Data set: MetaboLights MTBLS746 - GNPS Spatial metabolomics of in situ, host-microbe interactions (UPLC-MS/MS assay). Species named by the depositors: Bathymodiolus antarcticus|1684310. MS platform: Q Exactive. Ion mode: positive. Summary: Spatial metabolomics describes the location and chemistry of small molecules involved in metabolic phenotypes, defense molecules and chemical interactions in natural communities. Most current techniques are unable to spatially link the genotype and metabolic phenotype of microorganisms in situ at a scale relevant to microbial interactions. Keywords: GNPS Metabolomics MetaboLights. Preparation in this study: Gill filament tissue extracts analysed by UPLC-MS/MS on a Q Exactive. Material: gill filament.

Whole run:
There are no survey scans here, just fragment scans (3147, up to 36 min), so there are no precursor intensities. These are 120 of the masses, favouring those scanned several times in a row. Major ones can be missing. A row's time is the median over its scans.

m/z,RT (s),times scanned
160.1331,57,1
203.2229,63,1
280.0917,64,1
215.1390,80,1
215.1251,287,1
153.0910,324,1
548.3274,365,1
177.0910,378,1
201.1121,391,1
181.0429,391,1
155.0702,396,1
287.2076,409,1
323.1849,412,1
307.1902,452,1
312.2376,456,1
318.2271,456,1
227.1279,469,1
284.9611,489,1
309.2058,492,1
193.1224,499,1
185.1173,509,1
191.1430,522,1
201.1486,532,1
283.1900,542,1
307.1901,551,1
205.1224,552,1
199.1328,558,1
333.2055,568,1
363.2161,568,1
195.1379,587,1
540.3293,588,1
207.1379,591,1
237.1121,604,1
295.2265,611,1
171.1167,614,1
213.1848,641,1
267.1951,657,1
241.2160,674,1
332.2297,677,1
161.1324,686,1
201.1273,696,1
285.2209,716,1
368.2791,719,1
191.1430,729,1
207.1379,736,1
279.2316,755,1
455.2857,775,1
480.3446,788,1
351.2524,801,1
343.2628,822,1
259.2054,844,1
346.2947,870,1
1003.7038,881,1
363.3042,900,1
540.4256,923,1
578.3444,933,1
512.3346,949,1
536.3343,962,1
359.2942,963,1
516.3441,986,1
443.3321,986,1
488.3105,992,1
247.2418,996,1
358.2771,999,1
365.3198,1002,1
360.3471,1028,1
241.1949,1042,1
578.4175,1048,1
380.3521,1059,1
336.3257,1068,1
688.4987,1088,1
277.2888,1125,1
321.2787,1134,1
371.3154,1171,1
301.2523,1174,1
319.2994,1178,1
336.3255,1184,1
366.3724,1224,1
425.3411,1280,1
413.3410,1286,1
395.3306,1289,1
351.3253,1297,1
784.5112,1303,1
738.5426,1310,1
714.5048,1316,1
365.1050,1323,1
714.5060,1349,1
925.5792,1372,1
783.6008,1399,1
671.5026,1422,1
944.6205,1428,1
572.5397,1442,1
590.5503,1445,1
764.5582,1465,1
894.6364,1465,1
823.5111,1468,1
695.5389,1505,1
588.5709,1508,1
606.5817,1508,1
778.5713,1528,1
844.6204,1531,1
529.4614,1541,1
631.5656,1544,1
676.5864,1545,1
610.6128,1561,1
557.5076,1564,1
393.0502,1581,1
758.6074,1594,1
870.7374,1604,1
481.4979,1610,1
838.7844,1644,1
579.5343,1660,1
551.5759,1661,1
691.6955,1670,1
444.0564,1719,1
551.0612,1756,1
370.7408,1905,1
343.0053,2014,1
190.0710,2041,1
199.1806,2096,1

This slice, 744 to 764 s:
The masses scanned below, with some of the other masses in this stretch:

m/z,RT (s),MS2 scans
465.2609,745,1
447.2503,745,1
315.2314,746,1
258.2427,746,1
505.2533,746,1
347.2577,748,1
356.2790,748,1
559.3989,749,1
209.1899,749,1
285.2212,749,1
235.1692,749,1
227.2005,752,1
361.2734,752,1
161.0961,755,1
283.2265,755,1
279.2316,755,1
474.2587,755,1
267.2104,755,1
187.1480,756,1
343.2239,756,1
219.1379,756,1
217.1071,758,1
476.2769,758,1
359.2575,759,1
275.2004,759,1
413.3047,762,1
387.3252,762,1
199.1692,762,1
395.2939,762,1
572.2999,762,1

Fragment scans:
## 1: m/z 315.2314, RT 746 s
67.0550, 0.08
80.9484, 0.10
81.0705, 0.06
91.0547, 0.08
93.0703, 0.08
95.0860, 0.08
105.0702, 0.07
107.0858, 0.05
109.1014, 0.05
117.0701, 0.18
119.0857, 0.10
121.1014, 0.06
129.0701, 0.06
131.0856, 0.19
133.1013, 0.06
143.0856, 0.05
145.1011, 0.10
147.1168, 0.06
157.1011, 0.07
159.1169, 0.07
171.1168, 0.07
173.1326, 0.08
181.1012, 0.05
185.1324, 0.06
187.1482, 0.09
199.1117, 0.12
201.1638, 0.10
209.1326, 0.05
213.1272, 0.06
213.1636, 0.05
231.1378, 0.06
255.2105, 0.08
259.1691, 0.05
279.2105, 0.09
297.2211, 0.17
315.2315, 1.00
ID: The ion is C21H31O2+. Confidence 1.00.
Assigned peaks: 67.0550 C5H7+; 81.0705 C6H9+; 91.0547 C7H7+; 93.0703 C7H9+; 95.0860 C7H11+; 105.0702 C8H9+; 107.0858 C8H11+; 109.1014 C8H13+; 117.0701 C9H9+; 119.0857 C9H11+; 129.0701 C10H9+; 131.0856 C10H11+; 133.1013 C10H13+; 143.0856 C11H11+; 145.1011 C11H13+; 147.1168 C11H15+; 157.1011 C12H13+; 159.1169 C12H15+; 171.1168 C13H15+; 173.1326 C13H17+; 185.1324 C14H17+; 187.1482 C14H19+; 199.1117 C14H15O+; 201.1638 C15H21+; 213.1272 C15H17O+; 213.1636 C16H21+; 231.1378 C15H19O2+; 255.2105 C19H27+; 259.1691 C17H23O2+; 279.2105 C21H27+; 297.2211 C21H29O+; 315.2315 precursor

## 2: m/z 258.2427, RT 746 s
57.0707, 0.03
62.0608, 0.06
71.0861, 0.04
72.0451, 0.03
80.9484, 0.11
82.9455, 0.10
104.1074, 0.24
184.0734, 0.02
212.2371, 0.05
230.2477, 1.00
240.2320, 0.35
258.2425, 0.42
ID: Likely formula C15H31NO2 ([M+H]+, ion C15H32NO2+). Confidence 0.89.
Structure candidates for C15H31NO2 [M+H]+, most likely first: 0.20 CCCCCCCCCCCCN(C=O)CCO (in silico); 0.80 not listed
Assigned peaks: 62.0608 C2H8NO+; 104.1074 C5H14NO+; 212.2371 C14H30N+; 230.2477 C14H32NO+; 240.2320 C15H30NO+; 258.2425 precursor

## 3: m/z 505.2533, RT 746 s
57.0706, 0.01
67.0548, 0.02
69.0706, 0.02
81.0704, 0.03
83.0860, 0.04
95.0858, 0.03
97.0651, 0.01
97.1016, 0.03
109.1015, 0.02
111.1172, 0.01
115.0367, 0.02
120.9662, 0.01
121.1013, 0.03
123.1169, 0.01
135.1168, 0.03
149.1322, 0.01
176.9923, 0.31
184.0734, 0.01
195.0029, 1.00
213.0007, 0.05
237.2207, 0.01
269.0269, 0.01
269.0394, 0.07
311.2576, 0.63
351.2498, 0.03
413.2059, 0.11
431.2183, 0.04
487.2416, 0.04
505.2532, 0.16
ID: Lipid LPG 16:1 (C22H43O9P, [M+Na]+); chains and positions are not fixed. Confidence 0.98.
Assigned peaks: 83.0860 C6H11+; 176.9923 C3H7NaO5P+; 195.0029 C3H9NaO6P+; 505.2532 precursor

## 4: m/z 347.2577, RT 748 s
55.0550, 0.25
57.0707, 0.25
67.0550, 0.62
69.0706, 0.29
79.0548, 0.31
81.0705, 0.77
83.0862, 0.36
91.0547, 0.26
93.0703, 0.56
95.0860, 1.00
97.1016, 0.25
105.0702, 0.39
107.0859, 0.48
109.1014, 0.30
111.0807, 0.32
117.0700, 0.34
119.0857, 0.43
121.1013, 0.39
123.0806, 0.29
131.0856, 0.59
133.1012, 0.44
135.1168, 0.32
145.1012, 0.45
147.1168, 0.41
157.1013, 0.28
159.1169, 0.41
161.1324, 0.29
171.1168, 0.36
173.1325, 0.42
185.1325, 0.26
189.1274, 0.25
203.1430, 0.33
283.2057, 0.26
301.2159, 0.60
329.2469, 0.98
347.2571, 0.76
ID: The ion is C22H35O3+. Confidence 1.00.
Assigned peaks: 55.0550 C4H7+; 57.0707 C4H9+; 67.0550 C5H7+; 69.0706 C5H9+; 79.0548 C6H7+; 81.0705 C6H9+; 83.0862 C6H11+; 91.0547 C7H7+; 93.0703 C7H9+; 95.0860 C7H11+; 97.1016 C7H13+; 105.0702 C8H9+; 107.0859 C8H11+; 109.1014 C8H13+; 111.0807 C7H11O+; 117.0700 C9H9+; 119.0857 C9H11+; 123.0806 C8H11O+; 131.0856 C10H11+; 133.1012 C10H13+; 135.1168 C10H15+; 145.1012 C11H13+; 147.1168 C11H15+; 157.1013 C12H13+; 159.1169 C12H15+; 161.1324 C12H17+; 171.1168 C13H15+; 173.1325 C13H17+; 185.1325 C14H17+; 189.1274 C13H17O+; 203.1430 C14H19O+; 283.2057 C20H27O+; 347.2571 precursor

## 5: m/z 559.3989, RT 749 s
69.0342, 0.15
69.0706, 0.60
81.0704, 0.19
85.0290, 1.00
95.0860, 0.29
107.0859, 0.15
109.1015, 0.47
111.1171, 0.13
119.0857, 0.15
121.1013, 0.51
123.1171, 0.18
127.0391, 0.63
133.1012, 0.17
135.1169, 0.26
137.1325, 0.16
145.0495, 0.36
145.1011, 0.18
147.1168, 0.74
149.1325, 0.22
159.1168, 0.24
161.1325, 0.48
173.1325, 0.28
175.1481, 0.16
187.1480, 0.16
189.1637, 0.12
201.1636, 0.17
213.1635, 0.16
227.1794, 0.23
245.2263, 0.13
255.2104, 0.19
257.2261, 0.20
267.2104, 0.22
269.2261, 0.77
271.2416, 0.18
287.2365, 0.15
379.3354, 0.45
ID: The ion is C34H55O6+. Confidence 0.93.
Assigned peaks: 69.0342 C4H5O+; 69.0706 C5H9+; 81.0704 C6H9+; 85.0290 C4H5O2+; 95.0860 C7H11+; 107.0859 C8H11+; 109.1015 C8H13+; 111.1171 C8H15+; 119.0857 C9H11+; 123.1171 C9H15+; 127.0391 C6H7O3+; 133.1012 C10H13+; 135.1169 C10H15+; 137.1325 C10H17+; 145.0495 C6H9O4+; 145.1011 C11H13+; 147.1168 C11H15+; 149.1325 C11H17+; 159.1168 C12H15+; 161.1325 C12H17+; 173.1325 C13H17+; 175.1481 C13H19+; 187.1480 C14H19+; 189.1637 C14H21+; 201.1636 C15H21+; 213.1635 C16H21+; 227.1794 C17H23+; 245.2263 C18H29+; 255.2104 C19H27+; 257.2261 C19H29+; 267.2104 C20H27+; 269.2261 C20H29+

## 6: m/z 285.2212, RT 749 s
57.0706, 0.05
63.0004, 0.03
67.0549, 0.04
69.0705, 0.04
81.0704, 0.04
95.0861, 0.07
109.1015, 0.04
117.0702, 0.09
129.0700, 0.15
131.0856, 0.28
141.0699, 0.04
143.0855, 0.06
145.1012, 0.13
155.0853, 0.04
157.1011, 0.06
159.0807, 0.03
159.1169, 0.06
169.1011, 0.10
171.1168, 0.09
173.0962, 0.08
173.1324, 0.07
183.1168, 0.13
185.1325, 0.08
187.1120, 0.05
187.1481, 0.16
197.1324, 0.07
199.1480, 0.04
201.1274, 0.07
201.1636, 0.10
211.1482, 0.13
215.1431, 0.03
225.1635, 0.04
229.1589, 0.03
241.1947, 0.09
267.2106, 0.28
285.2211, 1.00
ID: A weak lead: FA 20:5, C20H30O2, [M+H-H2O]+. Confidence 0.61.
Assigned peaks: 57.0706 C4H9+; 67.0549 C5H7+; 69.0705 C5H9+; 81.0704 C6H9+; 95.0861 C7H11+; 109.1015 C8H13+; 117.0702 C9H9+; 129.0700 C10H9+; 131.0856 C10H11+; 141.0699 C11H9+; 143.0855 C11H11+; 145.1012 C11H13+; 155.0853 C12H11+; 157.1011 C12H13+; 159.0807 C11H11O+; 159.1169 C12H15+; 169.1011 C13H13+; 171.1168 C13H15+; 173.0962 C12H13O+; 173.1324 C13H17+; 183.1168 C14H15+; 185.1325 C14H17+; 187.1120 C13H15O+; 187.1481 C14H19+; 197.1324 C15H17+; 199.1480 C15H19+; 201.1274 C14H17O+; 201.1636 C15H21+; 211.1482 C16H19+; 215.1431 C15H19O+; 225.1635 C17H21+; 229.1589 C16H21O+; 241.1947 C18H25+; 267.2106 C20H27+; 285.2211 precursor

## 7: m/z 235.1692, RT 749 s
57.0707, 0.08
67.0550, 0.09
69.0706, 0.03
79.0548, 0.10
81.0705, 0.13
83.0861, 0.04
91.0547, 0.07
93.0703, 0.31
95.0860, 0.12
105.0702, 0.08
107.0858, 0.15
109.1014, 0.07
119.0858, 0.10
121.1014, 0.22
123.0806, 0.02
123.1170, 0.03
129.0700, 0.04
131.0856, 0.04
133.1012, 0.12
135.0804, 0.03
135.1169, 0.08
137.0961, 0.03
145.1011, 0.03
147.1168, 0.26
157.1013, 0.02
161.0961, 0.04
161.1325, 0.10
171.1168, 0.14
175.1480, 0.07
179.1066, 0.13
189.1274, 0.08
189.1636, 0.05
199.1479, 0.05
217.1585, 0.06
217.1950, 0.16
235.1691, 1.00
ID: The ion is C15H23O2+. Confidence 1.00.
Assigned peaks: 57.0707 C4H9+; 67.0550 C5H7+; 69.0706 C5H9+; 79.0548 C6H7+; 81.0705 C6H9+; 83.0861 C6H11+; 91.0547 C7H7+; 93.0703 C7H9+; 95.0860 C7H11+; 105.0702 C8H9+; 107.0858 C8H11+; 109.1014 C8H13+; 119.0858 C9H11+; 123.0806 C8H11O+; 123.1170 C9H15+; 129.0700 C10H9+; 131.0856 C10H11+; 133.1012 C10H13+; 135.0804 C9H11O+; 135.1169 C10H15+; 137.0961 C9H13O+; 145.1011 C11H13+; 147.1168 C11H15+; 157.1013 C12H13+; 161.0961 C11H13O+; 161.1325 C12H17+; 171.1168 C13H15+; 175.1480 C13H19+; 179.1066 C11H15O2+; 189.1274 C13H17O+; 189.1636 C14H21+; 199.1479 C15H19+; 217.1585 C15H21O+; 235.1691 precursor

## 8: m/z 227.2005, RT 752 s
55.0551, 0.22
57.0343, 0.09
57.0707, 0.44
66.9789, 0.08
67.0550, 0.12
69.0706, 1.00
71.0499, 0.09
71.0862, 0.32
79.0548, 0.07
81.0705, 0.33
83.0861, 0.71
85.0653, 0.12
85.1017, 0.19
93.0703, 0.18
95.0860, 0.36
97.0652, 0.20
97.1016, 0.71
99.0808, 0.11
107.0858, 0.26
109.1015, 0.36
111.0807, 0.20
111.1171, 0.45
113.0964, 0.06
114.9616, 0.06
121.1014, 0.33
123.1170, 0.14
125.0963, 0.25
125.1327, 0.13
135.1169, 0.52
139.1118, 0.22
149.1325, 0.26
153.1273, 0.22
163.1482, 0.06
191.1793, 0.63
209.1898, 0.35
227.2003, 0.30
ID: The ion is C14H27O2+. Confidence 1.00.
Assigned peaks: 55.0551 C4H7+; 57.0343 C3H5O+; 57.0707 C4H9+; 67.0550 C5H7+; 69.0706 C5H9+; 71.0499 C4H7O+; 71.0862 C5H11+; 79.0548 C6H7+; 81.0705 C6H9+; 83.0861 C6H11+; 85.0653 C5H9O+; 85.1017 C6H13+; 93.0703 C7H9+; 95.0860 C7H11+; 97.0652 C6H9O+; 97.1016 C7H13+; 99.0808 C6H11O+; 107.0858 C8H11+; 109.1015 C8H13+; 111.0807 C7H11O+; 111.1171 C8H15+; 113.0964 C7H13O+; 123.1170 C9H15+; 125.0963 C8H13O+; 125.1327 C9H17+; 139.1118 C9H15O+; 149.1325 C11H17+; 153.1273 C10H17O+; 163.1482 C12H19+; 191.1793 C14H23+; 209.1898 C14H25O+; 227.2003 precursor

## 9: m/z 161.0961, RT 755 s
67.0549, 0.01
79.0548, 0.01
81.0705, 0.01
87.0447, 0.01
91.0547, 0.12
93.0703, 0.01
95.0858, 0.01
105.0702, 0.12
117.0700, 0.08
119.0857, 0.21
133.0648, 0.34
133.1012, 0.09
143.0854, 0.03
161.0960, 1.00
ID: The ion is C11H13O+. Confidence 1.00.
Assigned peaks: 91.0547 C7H7+; 105.0702 C8H9+; 117.0700 C9H9+; 119.0857 C9H11+; 133.0648 C9H9O+; 133.1012 C10H13+; 143.0854 C11H11+; 161.0960 precursor

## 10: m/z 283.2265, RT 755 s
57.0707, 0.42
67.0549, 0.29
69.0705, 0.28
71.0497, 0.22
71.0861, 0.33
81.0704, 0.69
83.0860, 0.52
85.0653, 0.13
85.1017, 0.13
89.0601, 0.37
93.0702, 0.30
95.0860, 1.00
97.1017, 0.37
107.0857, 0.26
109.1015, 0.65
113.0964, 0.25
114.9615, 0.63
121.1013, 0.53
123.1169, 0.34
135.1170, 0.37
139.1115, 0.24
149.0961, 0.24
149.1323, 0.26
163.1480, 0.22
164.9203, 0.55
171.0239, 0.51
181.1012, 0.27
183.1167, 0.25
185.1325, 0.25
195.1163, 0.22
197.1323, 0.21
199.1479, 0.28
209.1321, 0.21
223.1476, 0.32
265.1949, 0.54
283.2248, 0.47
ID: The ion is C17H31O3+. This scan alone may not settle the call. Confidence 0.95.
Assigned peaks: 57.0707 C4H9+; 67.0549 C5H7+; 69.0705 C5H9+; 71.0497 C4H7O+; 71.0861 C5H11+; 81.0704 C6H9+; 83.0860 C6H11+; 85.0653 C5H9O+; 85.1017 C6H13+; 93.0702 C7H9+; 95.0860 C7H11+; 97.1017 C7H13+; 107.0857 C8H11+; 109.1015 C8H13+; 113.0964 C7H13O+; 123.1169 C9H15+; 135.1170 C10H15+; 139.1115 C9H15O+; 149.0961 C10H13O+; 149.1323 C11H17+; 163.1480 C12H19+; 185.1325 C14H17+; 199.1479 C15H19+; 283.2248 precursor

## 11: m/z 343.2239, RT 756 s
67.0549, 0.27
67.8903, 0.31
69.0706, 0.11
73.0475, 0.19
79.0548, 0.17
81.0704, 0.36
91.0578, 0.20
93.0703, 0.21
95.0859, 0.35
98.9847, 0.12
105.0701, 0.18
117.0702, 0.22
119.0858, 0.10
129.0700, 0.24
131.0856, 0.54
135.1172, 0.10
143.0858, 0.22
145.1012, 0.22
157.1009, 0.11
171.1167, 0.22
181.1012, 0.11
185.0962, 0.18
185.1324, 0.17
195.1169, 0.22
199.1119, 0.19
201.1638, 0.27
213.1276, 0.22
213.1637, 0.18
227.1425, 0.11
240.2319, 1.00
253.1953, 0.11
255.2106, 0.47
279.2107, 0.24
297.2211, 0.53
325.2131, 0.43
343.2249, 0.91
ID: Best ion formula, uncertain: C20H32NaO3+. Confidence 0.84.
Assigned peaks: 67.0549 C5H7+; 69.0706 C5H9+; 79.0548 C6H7+; 81.0704 C6H9+; 93.0703 C7H9+; 95.0859 C7H11+; 105.0701 C8H9+; 117.0702 C9H9+; 119.0858 C9H11+; 129.0700 C10H9+; 131.0856 C10H11+; 135.1172 C10H15+; 143.0858 C11H11+; 145.1012 C11H13+; 157.1009 C12H13+; 171.1167 C13H15+; 181.1012 C14H13+; 185.0962 C13H13O+; 185.1324 C14H17+; 201.1638 C15H21+; 213.1637 C16H21+; 253.1953 C19H25+; 255.2106 C19H27+; 343.2249 precursor

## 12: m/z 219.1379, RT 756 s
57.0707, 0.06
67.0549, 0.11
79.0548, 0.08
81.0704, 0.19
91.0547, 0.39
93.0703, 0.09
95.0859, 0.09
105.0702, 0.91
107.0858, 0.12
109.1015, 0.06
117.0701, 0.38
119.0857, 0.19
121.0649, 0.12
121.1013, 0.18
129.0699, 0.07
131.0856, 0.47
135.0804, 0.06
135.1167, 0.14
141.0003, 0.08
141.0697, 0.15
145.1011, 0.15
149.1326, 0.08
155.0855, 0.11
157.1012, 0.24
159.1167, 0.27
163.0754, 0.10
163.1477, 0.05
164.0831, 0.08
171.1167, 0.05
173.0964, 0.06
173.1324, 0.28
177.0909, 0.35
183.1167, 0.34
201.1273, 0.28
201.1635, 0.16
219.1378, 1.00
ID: The ion is C14H19O2+. Confidence 1.00.
Assigned peaks: 57.0707 C4H9+; 67.0549 C5H7+; 79.0548 C6H7+; 81.0704 C6H9+; 91.0547 C7H7+; 93.0703 C7H9+; 95.0859 C7H11+; 105.0702 C8H9+; 107.0858 C8H11+; 109.1015 C8H13+; 117.0701 C9H9+; 119.0857 C9H11+; 121.0649 C8H9O+; 129.0699 C10H9+; 131.0856 C10H11+; 135.0804 C9H11O+; 135.1167 C10H15+; 141.0697 C11H9+; 145.1011 C11H13+; 149.1326 C11H17+; 155.0855 C12H11+; 157.1012 C12H13+; 159.1167 C12H15+; 163.0754 C10H11O2+; 163.1477 C12H19+; 171.1167 C13H15+; 173.0964 C12H13O+; 173.1324 C13H17+; 177.0909 C11H13O2+; 183.1167 C14H15+; 201.1273 C14H17O+; 219.1378 precursor

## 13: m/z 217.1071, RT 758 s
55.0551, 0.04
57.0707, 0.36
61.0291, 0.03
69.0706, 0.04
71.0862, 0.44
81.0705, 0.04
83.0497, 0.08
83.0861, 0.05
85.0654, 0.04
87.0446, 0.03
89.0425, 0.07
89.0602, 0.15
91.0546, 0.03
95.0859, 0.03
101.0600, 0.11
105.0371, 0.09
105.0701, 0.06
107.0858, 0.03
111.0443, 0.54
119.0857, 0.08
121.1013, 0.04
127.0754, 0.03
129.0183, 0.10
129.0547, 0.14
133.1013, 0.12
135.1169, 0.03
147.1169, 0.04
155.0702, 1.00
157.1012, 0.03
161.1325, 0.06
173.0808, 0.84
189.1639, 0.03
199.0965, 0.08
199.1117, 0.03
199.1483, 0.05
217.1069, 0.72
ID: Best ion formula, uncertain: C10H17O5+. Confidence 0.80.
Assigned peaks: 55.0551 C4H7+; 57.0707 C4H9+; 71.0862 C5H11+; 81.0705 C6H9+; 83.0497 C5H7O+; 83.0861 C6H11+; 85.0654 C5H9O+; 89.0602 C4H9O2+; 101.0600 C5H9O2+; 105.0701 C8H9+; 111.0443 C6H7O2+; 119.0857 C9H11+; 129.0183 C5H5O4+; 129.0547 C6H9O3+; 155.0702 C8H11O3+; 173.0808 C8H13O4+; 199.0965 C10H15O4+; 217.1069 precursor

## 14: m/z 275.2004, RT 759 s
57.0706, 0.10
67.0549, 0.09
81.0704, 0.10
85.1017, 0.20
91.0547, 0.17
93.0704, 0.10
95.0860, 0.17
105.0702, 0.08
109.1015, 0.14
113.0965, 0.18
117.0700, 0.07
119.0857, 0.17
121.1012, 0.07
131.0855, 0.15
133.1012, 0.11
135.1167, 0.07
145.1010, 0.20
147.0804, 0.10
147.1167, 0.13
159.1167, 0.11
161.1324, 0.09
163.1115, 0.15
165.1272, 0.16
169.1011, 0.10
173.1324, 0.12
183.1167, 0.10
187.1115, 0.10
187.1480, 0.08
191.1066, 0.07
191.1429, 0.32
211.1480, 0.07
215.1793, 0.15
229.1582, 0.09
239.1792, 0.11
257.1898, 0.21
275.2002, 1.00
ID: The ion is C18H27O2+. Confidence 1.00.
Assigned peaks: 57.0706 C4H9+; 67.0549 C5H7+; 81.0704 C6H9+; 85.1017 C6H13+; 91.0547 C7H7+; 93.0704 C7H9+; 95.0860 C7H11+; 105.0702 C8H9+; 109.1015 C8H13+; 113.0965 C7H13O+; 117.0700 C9H9+; 119.0857 C9H11+; 131.0855 C10H11+; 133.1012 C10H13+; 135.1167 C10H15+; 145.1010 C11H13+; 147.0804 C10H11O+; 147.1167 C11H15+; 159.1167 C12H15+; 161.1324 C12H17+; 163.1115 C11H15O+; 165.1272 C11H17O+; 173.1324 C13H17+; 187.1115 C13H15O+; 187.1480 C14H19+; 191.1066 C12H15O2+; 191.1429 C13H19O+; 211.1480 C16H19+; 215.1793 C16H23+; 239.1792 C18H23+; 257.1898 C18H25O+; 275.2002 precursor

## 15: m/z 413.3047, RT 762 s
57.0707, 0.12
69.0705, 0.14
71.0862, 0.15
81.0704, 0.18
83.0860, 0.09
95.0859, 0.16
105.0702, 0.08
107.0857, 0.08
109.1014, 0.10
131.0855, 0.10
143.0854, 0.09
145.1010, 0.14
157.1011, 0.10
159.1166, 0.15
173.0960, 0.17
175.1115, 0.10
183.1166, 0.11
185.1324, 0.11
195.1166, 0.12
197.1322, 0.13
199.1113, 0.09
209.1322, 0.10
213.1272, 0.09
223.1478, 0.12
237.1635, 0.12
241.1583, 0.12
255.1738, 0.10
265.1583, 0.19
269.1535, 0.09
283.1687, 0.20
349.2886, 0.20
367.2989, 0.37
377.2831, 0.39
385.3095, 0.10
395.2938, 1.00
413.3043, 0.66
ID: Likely formula C27H44O5 ([M+H-2H2O]+, ion C27H41O3+).

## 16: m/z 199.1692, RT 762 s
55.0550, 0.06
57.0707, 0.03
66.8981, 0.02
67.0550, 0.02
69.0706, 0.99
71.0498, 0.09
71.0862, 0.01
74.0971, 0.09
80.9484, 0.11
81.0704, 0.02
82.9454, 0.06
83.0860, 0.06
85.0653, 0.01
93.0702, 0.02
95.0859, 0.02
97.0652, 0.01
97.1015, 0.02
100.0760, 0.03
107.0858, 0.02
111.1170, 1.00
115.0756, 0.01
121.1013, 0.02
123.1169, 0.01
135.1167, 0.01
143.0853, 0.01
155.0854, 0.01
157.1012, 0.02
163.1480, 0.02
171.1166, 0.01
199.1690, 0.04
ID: The ion is C12H23O2+. Confidence 1.00.
Structure candidates for C12H24O3 [M+H-H2O]+, most likely first: 0.16 CC(C)C(=O)OCC(C)(C)C(O)C(C)C; 0.84 not listed
Assigned peaks: 55.0550 C4H7+; 69.0706 C5H9+; 71.0498 C4H7O+; 83.0860 C6H11+; 111.1170 C8H15+; 199.1690 precursor

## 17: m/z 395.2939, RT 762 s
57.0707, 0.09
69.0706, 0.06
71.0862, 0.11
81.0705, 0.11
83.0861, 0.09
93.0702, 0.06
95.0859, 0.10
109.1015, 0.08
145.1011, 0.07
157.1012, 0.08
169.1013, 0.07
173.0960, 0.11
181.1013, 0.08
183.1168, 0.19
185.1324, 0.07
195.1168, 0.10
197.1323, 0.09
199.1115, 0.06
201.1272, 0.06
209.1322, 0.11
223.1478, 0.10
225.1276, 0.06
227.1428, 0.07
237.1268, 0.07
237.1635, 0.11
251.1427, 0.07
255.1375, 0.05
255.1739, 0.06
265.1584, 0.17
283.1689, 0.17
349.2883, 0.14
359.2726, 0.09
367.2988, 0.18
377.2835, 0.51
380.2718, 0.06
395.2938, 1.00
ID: The ion is C27H39O2+. Confidence 0.99.
Assigned peaks: 57.0707 C4H9+; 69.0706 C5H9+; 71.0862 C5H11+; 81.0705 C6H9+; 83.0861 C6H11+; 93.0702 C7H9+; 95.0859 C7H11+; 109.1015 C8H13+; 145.1011 C11H13+; 157.1012 C12H13+; 169.1013 C13H13+; 173.0960 C12H13O+; 181.1013 C14H13+; 183.1168 C14H15+; 185.1324 C14H17+; 195.1168 C15H15+; 197.1323 C15H17+; 199.1115 C14H15O+; 201.1272 C14H17O+; 209.1322 C16H17+; 223.1478 C17H19+; 225.1276 C16H17O+; 227.1428 C16H19O+; 237.1635 C18H21+; 265.1584 C19H21O+; 380.2718 C26H36O2+•; 395.2938 precursor

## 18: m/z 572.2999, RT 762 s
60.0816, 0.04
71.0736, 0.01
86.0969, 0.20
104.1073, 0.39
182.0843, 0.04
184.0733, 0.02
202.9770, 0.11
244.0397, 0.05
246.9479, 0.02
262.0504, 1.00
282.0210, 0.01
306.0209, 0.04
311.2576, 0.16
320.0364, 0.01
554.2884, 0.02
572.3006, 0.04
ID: Small ions: 104.1073 C5H14NO+, 86.0969 C5H12N+. Commonly read as 104.1073 (choline), though other structures fit.

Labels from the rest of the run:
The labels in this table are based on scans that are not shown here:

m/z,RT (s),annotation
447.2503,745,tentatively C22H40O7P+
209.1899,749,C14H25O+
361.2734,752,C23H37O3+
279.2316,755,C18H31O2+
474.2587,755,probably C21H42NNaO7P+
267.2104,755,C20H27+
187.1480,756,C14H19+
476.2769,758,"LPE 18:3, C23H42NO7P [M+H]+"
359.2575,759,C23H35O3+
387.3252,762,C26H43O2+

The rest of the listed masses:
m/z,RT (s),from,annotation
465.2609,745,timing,probably [M+H-H2O]+ of the molecule that gives 505.2533 (LPG 16:1)
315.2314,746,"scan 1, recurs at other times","C21H31O2+ (perhaps background, or a peak's tail)"
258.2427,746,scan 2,probably C15H31NO2 [M+H]+
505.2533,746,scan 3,"LPG 16:1, C22H43O9P [M+Na]+"
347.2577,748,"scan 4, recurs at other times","C22H35O3+ (perhaps background, or a peak's tail)"
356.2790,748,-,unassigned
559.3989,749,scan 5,C34H55O6+
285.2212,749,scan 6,"tentatively FA 20:5, C20H30O2 [M+H-H2O]+"
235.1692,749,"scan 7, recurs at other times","C15H23O2+ (perhaps background, or a peak's tail)"
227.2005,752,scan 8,C14H27O2+
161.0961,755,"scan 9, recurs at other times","C11H13O+ (perhaps background, or a peak's tail)"
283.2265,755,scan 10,probably C17H31O3+
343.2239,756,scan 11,tentatively C20H32NaO3+
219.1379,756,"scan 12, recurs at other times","C14H19O2+ (perhaps background, or a peak's tail)"
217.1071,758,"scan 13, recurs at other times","tentatively C10H17O5+ (perhaps background, or a peak's tail)"
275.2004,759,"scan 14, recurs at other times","C18H27O2+ (perhaps background, or a peak's tail)"
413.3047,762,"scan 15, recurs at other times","probably C27H44O5 [M+H-2H2O]+ (perhaps background, or a peak's tail)"
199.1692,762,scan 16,C12H23O2+
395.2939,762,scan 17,C27H39O2+
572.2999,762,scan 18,unassigned

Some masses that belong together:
- At 746 s, 2 masses probably come from one molecule, LPG 16:1 (C22H43O9P): 505.2533 [M+Na]+ and 465.2609 [M+H-H2O]+.